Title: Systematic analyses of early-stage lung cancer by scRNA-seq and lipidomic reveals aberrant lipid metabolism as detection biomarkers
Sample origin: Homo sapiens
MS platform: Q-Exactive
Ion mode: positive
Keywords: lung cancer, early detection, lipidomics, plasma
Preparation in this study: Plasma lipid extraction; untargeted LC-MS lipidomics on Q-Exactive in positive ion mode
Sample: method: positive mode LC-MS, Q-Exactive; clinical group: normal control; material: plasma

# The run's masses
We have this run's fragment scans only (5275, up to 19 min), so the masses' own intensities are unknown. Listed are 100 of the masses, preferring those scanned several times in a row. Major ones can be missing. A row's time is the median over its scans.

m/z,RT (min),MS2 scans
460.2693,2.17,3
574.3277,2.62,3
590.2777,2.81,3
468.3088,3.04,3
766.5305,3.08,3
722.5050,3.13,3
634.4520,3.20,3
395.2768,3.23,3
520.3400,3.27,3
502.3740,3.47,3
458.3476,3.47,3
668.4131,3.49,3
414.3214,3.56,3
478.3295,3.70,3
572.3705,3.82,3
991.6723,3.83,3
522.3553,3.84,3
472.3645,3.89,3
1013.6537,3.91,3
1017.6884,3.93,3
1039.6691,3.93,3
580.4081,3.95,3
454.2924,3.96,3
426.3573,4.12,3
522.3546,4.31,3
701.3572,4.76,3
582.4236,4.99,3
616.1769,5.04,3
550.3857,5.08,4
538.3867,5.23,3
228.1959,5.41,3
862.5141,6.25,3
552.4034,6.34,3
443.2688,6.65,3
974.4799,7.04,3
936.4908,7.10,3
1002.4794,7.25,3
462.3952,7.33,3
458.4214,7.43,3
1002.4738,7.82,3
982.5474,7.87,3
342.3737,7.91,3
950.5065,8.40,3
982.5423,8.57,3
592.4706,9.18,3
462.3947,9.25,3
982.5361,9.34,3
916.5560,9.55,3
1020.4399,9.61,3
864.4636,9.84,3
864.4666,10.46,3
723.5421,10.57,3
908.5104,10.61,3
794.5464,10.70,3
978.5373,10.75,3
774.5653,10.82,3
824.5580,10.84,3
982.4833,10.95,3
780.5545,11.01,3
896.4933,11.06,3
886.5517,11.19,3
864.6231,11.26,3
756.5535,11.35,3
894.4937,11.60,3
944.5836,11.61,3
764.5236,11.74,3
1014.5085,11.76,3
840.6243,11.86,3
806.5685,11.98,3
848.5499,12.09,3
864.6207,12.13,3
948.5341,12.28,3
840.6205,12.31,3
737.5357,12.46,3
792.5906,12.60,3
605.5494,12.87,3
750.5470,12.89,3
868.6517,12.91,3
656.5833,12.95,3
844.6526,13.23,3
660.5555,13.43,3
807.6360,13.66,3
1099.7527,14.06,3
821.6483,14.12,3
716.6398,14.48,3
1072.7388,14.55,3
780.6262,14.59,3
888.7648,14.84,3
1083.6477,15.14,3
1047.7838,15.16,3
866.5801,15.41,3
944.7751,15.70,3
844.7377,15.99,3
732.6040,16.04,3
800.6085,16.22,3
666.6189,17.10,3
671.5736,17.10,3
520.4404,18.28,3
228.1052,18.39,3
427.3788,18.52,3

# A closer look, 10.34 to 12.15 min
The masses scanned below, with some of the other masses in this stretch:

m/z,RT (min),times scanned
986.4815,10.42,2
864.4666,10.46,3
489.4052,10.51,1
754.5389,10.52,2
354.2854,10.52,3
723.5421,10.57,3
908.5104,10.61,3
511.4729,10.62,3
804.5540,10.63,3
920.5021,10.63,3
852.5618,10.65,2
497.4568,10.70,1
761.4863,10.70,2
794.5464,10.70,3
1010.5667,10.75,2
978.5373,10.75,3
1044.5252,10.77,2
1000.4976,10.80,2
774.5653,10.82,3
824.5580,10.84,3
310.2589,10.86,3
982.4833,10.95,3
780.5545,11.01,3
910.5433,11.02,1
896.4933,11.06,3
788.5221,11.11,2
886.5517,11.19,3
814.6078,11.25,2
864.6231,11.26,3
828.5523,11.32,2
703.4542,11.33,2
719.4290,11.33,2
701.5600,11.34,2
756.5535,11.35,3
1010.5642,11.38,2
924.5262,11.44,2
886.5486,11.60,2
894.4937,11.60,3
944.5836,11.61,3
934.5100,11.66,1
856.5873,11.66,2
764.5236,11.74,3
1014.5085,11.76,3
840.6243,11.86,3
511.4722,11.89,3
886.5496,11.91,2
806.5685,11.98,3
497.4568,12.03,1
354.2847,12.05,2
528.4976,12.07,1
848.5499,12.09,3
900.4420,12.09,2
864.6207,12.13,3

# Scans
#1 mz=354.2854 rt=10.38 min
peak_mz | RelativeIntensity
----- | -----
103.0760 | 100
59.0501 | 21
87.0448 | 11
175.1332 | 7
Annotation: C17H40NO6+; most likely C17H36O6 as [M+NH4]+. No structure assigned. (p = 0.95).
Peak formulas, by exact mass:
  175.1332 C9H19O3+
  103.0760 C5H11O2+
  87.0448 C4H7O2+
  59.0501 C3H7O+
Possible structures for C17H36O6 [M+NH4]+ (probability):
  CCCCOCCOCCOCOCCOCCOCCCC (0.42)
  not listed (0.58)

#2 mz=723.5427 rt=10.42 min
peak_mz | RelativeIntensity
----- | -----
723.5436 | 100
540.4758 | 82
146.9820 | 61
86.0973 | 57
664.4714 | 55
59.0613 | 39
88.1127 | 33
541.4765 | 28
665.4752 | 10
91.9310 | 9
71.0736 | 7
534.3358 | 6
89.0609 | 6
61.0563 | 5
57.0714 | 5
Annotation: [M+Na]+ of SM 34:2;O2, C39H77N2O6P. (p = 0.98).
Peak formulas, by exact mass:
  723.5436 precursor
  664.4714 C36H68NNaO6P+
  88.1127 C5H14N+
  86.0973 C5H12N+
  59.0613 C2H7N2+
  57.0714 C4H9+

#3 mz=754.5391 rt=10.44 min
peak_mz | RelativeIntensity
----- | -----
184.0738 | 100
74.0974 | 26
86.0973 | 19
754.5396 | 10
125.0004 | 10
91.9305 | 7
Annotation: phosphatidylcholine; PC 34:4; C42H76NO8P; [M+H]+.
Peak formulas, by exact mass:
  754.5396 precursor
  184.0738 C5H15NO4P+
  125.0004 C2H6O4P+
  86.0973 C5H12N+
  74.0974 C4H12N+

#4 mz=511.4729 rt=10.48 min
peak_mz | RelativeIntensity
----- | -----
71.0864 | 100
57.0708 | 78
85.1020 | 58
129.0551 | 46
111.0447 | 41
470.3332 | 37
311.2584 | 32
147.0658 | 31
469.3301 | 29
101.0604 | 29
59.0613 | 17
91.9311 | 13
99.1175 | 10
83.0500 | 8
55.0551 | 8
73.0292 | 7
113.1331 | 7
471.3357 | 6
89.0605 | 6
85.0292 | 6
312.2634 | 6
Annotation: The ion is C32H63O4+. (p = 0.99).
Peak formulas, by exact mass:
  311.2584 C19H35O3+
  147.0658 C6H11O4+
  129.0551 C6H9O3+
  113.1331 C8H17+
  111.0447 C6H7O2+
  101.0604 C5H9O2+
  99.1175 C7H15+
  85.1020 C6H13+
  85.0292 C4H5O2+
  83.0500 C5H7O+
  73.0292 C3H5O2+
  71.0864 C5H11+
  57.0708 C4H9+
  55.0551 C4H7+

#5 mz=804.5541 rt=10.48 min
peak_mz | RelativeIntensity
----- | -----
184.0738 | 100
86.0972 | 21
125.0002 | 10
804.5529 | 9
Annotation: PC 38:7, C46H78NO8P, [M+H]+; phosphatidylcholine by its class-specific fragments. Only the total of carbons and double bonds is known.
Peak formulas, by exact mass:
  804.5529 precursor
  184.0738 C5H15NO4P+
  125.0002 C2H6O4P+
  86.0972 C5H12N+

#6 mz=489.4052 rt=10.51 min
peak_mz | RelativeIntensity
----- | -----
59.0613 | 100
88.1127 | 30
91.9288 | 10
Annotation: Candidate ion formulas, none certain: C30H53N2O3+, score 0.57. The first would be C30H52N2O3 as [M+H]+. Under C30H53N2O3+: fragment formulas: 88.1127 C5H14N+, 59.0613 C2H7N2+.

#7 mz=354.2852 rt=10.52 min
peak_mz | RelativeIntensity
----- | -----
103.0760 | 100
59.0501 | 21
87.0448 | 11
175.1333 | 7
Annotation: C17H40NO6+; most likely C17H36O6 as [M+NH4]+. No structure assigned. (p = 0.95).
Peak formulas, by exact mass:
  175.1333 C9H19O3+
  103.0760 C5H11O2+
  87.0448 C4H7O2+
  59.0501 C3H7O+
Possible structures for C17H36O6 [M+NH4]+ (probability):
  CCCCOCCOCCOCOCCOCCOCCCC (0.42)
  not listed (0.58)

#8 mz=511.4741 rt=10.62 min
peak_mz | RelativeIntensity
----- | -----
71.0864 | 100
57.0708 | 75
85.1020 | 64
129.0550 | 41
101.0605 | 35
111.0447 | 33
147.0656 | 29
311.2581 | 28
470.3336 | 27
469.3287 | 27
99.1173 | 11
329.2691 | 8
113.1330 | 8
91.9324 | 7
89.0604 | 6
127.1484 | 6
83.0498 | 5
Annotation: The ion is C32H63O4+. (p = 0.99).
Peak formulas, by exact mass:
  329.2691 C19H37O4+
  311.2581 C19H35O3+
  147.0656 C6H11O4+
  129.0550 C6H9O3+
  127.1484 C9H19+
  113.1330 C8H17+
  111.0447 C6H7O2+
  101.0605 C5H9O2+
  99.1173 C7H15+
  85.1020 C6H13+
  83.0498 C5H7O+
  71.0864 C5H11+
  57.0708 C4H9+

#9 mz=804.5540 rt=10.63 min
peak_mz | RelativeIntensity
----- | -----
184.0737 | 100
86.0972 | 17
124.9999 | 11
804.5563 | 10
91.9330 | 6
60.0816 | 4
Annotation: Lipid: PC 38:7 (C46H78NO8P, [M+H]+).
Peak formulas, by exact mass:
  804.5563 precursor
  184.0737 C5H15NO4P+
  124.9999 C2H6O4P+
  86.0972 C5H12N+
  60.0816 C3H10N+

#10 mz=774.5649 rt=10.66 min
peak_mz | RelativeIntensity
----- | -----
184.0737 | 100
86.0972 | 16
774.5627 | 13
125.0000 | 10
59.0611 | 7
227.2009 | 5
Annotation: The ion is C42H81NO9P+. (p = 0.95).
Peak formulas, by exact mass:
  774.5627 precursor
  227.2009 C14H27O2+
  184.0737 C5H15NO4P+
  125.0000 C2H6O4P+
  86.0972 C5H12N+

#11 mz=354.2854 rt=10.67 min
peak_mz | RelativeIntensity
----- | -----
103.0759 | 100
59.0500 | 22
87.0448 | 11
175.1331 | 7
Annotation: C17H40NO6+; most likely C17H36O6 as [M+NH4]+. No structure assigned. (p = 0.95).
Peak formulas, by exact mass:
  175.1331 C9H19O3+
  103.0759 C5H11O2+
  87.0448 C4H7O2+
  59.0500 C3H7O+
Possible structures for C17H36O6 [M+NH4]+ (probability):
  CCCCOCCOCCOCOCCOCCOCCCC (0.42)
  not listed (0.58)

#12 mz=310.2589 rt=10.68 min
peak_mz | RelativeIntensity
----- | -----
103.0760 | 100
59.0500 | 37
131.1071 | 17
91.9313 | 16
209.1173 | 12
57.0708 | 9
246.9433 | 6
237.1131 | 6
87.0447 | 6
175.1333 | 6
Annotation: C15H36NO5+; most likely C15H32O5 as [M+NH4]+. No structure assigned. (p = 0.97).
Peak formulas, by exact mass:
  131.1071 C7H15O2+
  103.0760 C5H11O2+
  87.0447 C4H7O2+
  59.0500 C3H7O+
  57.0708 C4H9+
Possible structures for C15H32O5 [M+NH4]+ (probability):
  CCCCOCCOCCOCOCCOCCCC (in silico) (0.19)
  not listed (0.81)

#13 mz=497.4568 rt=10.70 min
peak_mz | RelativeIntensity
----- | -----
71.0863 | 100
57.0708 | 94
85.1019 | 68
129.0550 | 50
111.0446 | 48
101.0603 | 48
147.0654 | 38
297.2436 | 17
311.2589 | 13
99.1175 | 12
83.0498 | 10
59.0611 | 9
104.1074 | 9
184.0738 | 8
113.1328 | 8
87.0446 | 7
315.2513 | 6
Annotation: The ion is C31H61O4+. (p = 0.99).
Peak formulas, by exact mass:
  311.2589 C19H35O3+
  297.2436 C18H33O3+
  147.0654 C6H11O4+
  129.0550 C6H9O3+
  113.1328 C8H17+
  111.0446 C6H7O2+
  101.0603 C5H9O2+
  99.1175 C7H15+
  87.0446 C4H7O2+
  85.1019 C6H13+
  83.0498 C5H7O+
  71.0863 C5H11+
  57.0708 C4H9+

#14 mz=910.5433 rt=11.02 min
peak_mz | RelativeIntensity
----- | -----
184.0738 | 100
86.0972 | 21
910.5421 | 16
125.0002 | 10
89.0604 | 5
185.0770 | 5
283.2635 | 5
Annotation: Fragments with one fitting formula: 89.0604 C4H9O2+, 86.0972 C5H12N+.

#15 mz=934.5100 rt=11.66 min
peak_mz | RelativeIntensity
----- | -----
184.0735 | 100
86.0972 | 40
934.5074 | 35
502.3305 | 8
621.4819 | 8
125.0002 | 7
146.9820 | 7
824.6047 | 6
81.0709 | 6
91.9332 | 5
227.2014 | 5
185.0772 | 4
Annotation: Fragments with one fitting formula: 86.0972 C5H12N+, 81.0709 C6H9+.

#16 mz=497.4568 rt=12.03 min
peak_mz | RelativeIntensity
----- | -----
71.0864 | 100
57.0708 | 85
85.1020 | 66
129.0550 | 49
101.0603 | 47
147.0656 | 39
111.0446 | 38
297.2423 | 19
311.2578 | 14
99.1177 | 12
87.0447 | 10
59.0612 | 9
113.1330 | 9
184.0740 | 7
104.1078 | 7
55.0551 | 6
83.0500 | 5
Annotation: The ion is C31H61O4+. (p = 0.99).
Peak formulas, by exact mass:
  311.2578 C19H35O3+
  297.2423 C18H33O3+
  147.0656 C6H11O4+
  129.0550 C6H9O3+
  113.1330 C8H17+
  111.0446 C6H7O2+
  101.0603 C5H9O2+
  99.1177 C7H15+
  87.0447 C4H7O2+
  85.1020 C6H13+
  83.0500 C5H7O+
  71.0864 C5H11+
  57.0708 C4H9+
  55.0551 C4H7+

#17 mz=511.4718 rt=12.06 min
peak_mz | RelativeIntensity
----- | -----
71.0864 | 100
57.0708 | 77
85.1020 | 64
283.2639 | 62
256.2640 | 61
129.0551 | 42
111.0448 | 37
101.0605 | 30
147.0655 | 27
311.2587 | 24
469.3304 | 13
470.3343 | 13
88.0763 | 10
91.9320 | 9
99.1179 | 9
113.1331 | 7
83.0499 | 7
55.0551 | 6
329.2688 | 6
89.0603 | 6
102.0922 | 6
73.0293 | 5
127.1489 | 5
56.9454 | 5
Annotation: The ion is C32H63O4+. (p = 0.99).
Peak formulas, by exact mass:
  329.2688 C19H37O4+
  311.2587 C19H35O3+
  283.2639 C18H35O2+
  147.0655 C6H11O4+
  129.0551 C6H9O3+
  127.1489 C9H19+
  113.1331 C8H17+
  111.0448 C6H7O2+
  101.0605 C5H9O2+
  99.1179 C7H15+
  85.1020 C6H13+
  83.0499 C5H7O+
  73.0293 C3H5O2+
  71.0864 C5H11+
  57.0708 C4H9+
  55.0551 C4H7+

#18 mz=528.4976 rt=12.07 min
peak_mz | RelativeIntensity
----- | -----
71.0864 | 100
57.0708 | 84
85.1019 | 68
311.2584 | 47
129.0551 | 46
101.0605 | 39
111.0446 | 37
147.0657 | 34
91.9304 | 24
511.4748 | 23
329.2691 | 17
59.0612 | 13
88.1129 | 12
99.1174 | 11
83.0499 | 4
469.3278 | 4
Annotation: The ion is C32H66NO4+. (p = 1.00).
Peak formulas, by exact mass:
  511.4748 C32H63O4+
  329.2691 C19H37O4+
  147.0657 C6H11O4+
  129.0551 C6H9O3+
  111.0446 C6H7O2+
  101.0605 C5H9O2+
  99.1174 C7H15+
  85.1019 C6H13+
  83.0499 C5H7O+
  71.0864 C5H11+
  57.0708 C4H9+

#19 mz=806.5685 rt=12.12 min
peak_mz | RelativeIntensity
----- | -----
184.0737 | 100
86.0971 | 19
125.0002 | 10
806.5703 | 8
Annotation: [M+H]+ of PC 38:6, C46H80NO8P (rule-based lipid annotation). Only the total of carbons and double bonds is known.
Peak formulas, by exact mass:
  806.5703 precursor
  184.0737 C5H15NO4P+
  125.0002 C2H6O4P+
  86.0971 C5H12N+

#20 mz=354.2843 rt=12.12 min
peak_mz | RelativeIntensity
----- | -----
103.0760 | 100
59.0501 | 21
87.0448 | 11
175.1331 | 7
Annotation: C17H40NO6+; most likely C17H36O6 as [M+NH4]+. No structure assigned. (p = 0.95). Class: Organooxygen compounds.
Peak formulas, by exact mass:
  175.1331 C9H19O3+
  103.0760 C5H11O2+
  87.0448 C4H7O2+
  59.0501 C3H7O+
Possible structures for C17H36O6 [M+NH4]+ (probability):
  CCCCOCCOCCOCOCCOCCOCCCC (0.42)
  not listed (0.58)

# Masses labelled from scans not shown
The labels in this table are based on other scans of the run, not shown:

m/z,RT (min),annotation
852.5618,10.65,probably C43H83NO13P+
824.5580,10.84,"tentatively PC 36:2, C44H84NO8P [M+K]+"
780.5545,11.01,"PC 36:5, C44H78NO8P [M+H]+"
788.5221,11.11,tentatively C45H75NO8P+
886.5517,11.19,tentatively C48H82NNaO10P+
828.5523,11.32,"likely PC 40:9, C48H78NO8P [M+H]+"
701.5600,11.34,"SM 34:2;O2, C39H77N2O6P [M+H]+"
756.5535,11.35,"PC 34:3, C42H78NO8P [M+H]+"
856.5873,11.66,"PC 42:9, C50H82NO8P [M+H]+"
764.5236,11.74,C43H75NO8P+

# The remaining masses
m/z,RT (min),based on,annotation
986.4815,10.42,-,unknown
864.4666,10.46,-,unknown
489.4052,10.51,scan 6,unknown
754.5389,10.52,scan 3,"PC 34:4, C42H76NO8P [M+H]+"
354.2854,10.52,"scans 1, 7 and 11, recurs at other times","probably C17H36O6 [M+NH4]+ (perhaps background, or a peak's tail)"
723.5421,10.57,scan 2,"SM 34:2;O2, C39H77N2O6P [M+Na]+"
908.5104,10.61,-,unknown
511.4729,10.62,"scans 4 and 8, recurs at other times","C32H63O4+ (perhaps background, or a peak's tail)"
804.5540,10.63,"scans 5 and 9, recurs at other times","PC 38:7, C46H78NO8P [M+H]+ (perhaps background, or a peak's tail)"
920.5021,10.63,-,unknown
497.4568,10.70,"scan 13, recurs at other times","C31H61O4+ (perhaps background, or a peak's tail)"
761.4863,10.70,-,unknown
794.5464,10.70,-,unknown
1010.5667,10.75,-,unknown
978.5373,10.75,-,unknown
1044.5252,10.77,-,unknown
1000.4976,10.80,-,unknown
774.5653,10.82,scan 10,C42H81NO9P+
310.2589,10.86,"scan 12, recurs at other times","probably C15H32O5 [M+NH4]+ (perhaps background, or a peak's tail)"
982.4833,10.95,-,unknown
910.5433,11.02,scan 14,unknown
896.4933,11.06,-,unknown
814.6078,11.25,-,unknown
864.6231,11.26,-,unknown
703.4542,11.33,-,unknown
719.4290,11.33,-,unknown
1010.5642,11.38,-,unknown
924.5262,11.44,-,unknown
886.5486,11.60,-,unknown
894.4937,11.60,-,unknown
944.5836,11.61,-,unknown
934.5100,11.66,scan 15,unknown
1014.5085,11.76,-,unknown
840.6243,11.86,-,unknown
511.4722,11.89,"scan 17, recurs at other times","C32H63O4+ (perhaps background, or a peak's tail)"
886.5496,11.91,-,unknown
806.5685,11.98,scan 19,"PC 38:6, C46H80NO8P [M+H]+"
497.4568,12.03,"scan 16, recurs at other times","C31H61O4+ (perhaps background, or a peak's tail)"
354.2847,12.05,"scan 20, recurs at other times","probably C17H36O6 [M+NH4]+ (perhaps background, or a peak's tail)"
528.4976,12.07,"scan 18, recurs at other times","C32H66NO4+ (perhaps background, or a peak's tail)"
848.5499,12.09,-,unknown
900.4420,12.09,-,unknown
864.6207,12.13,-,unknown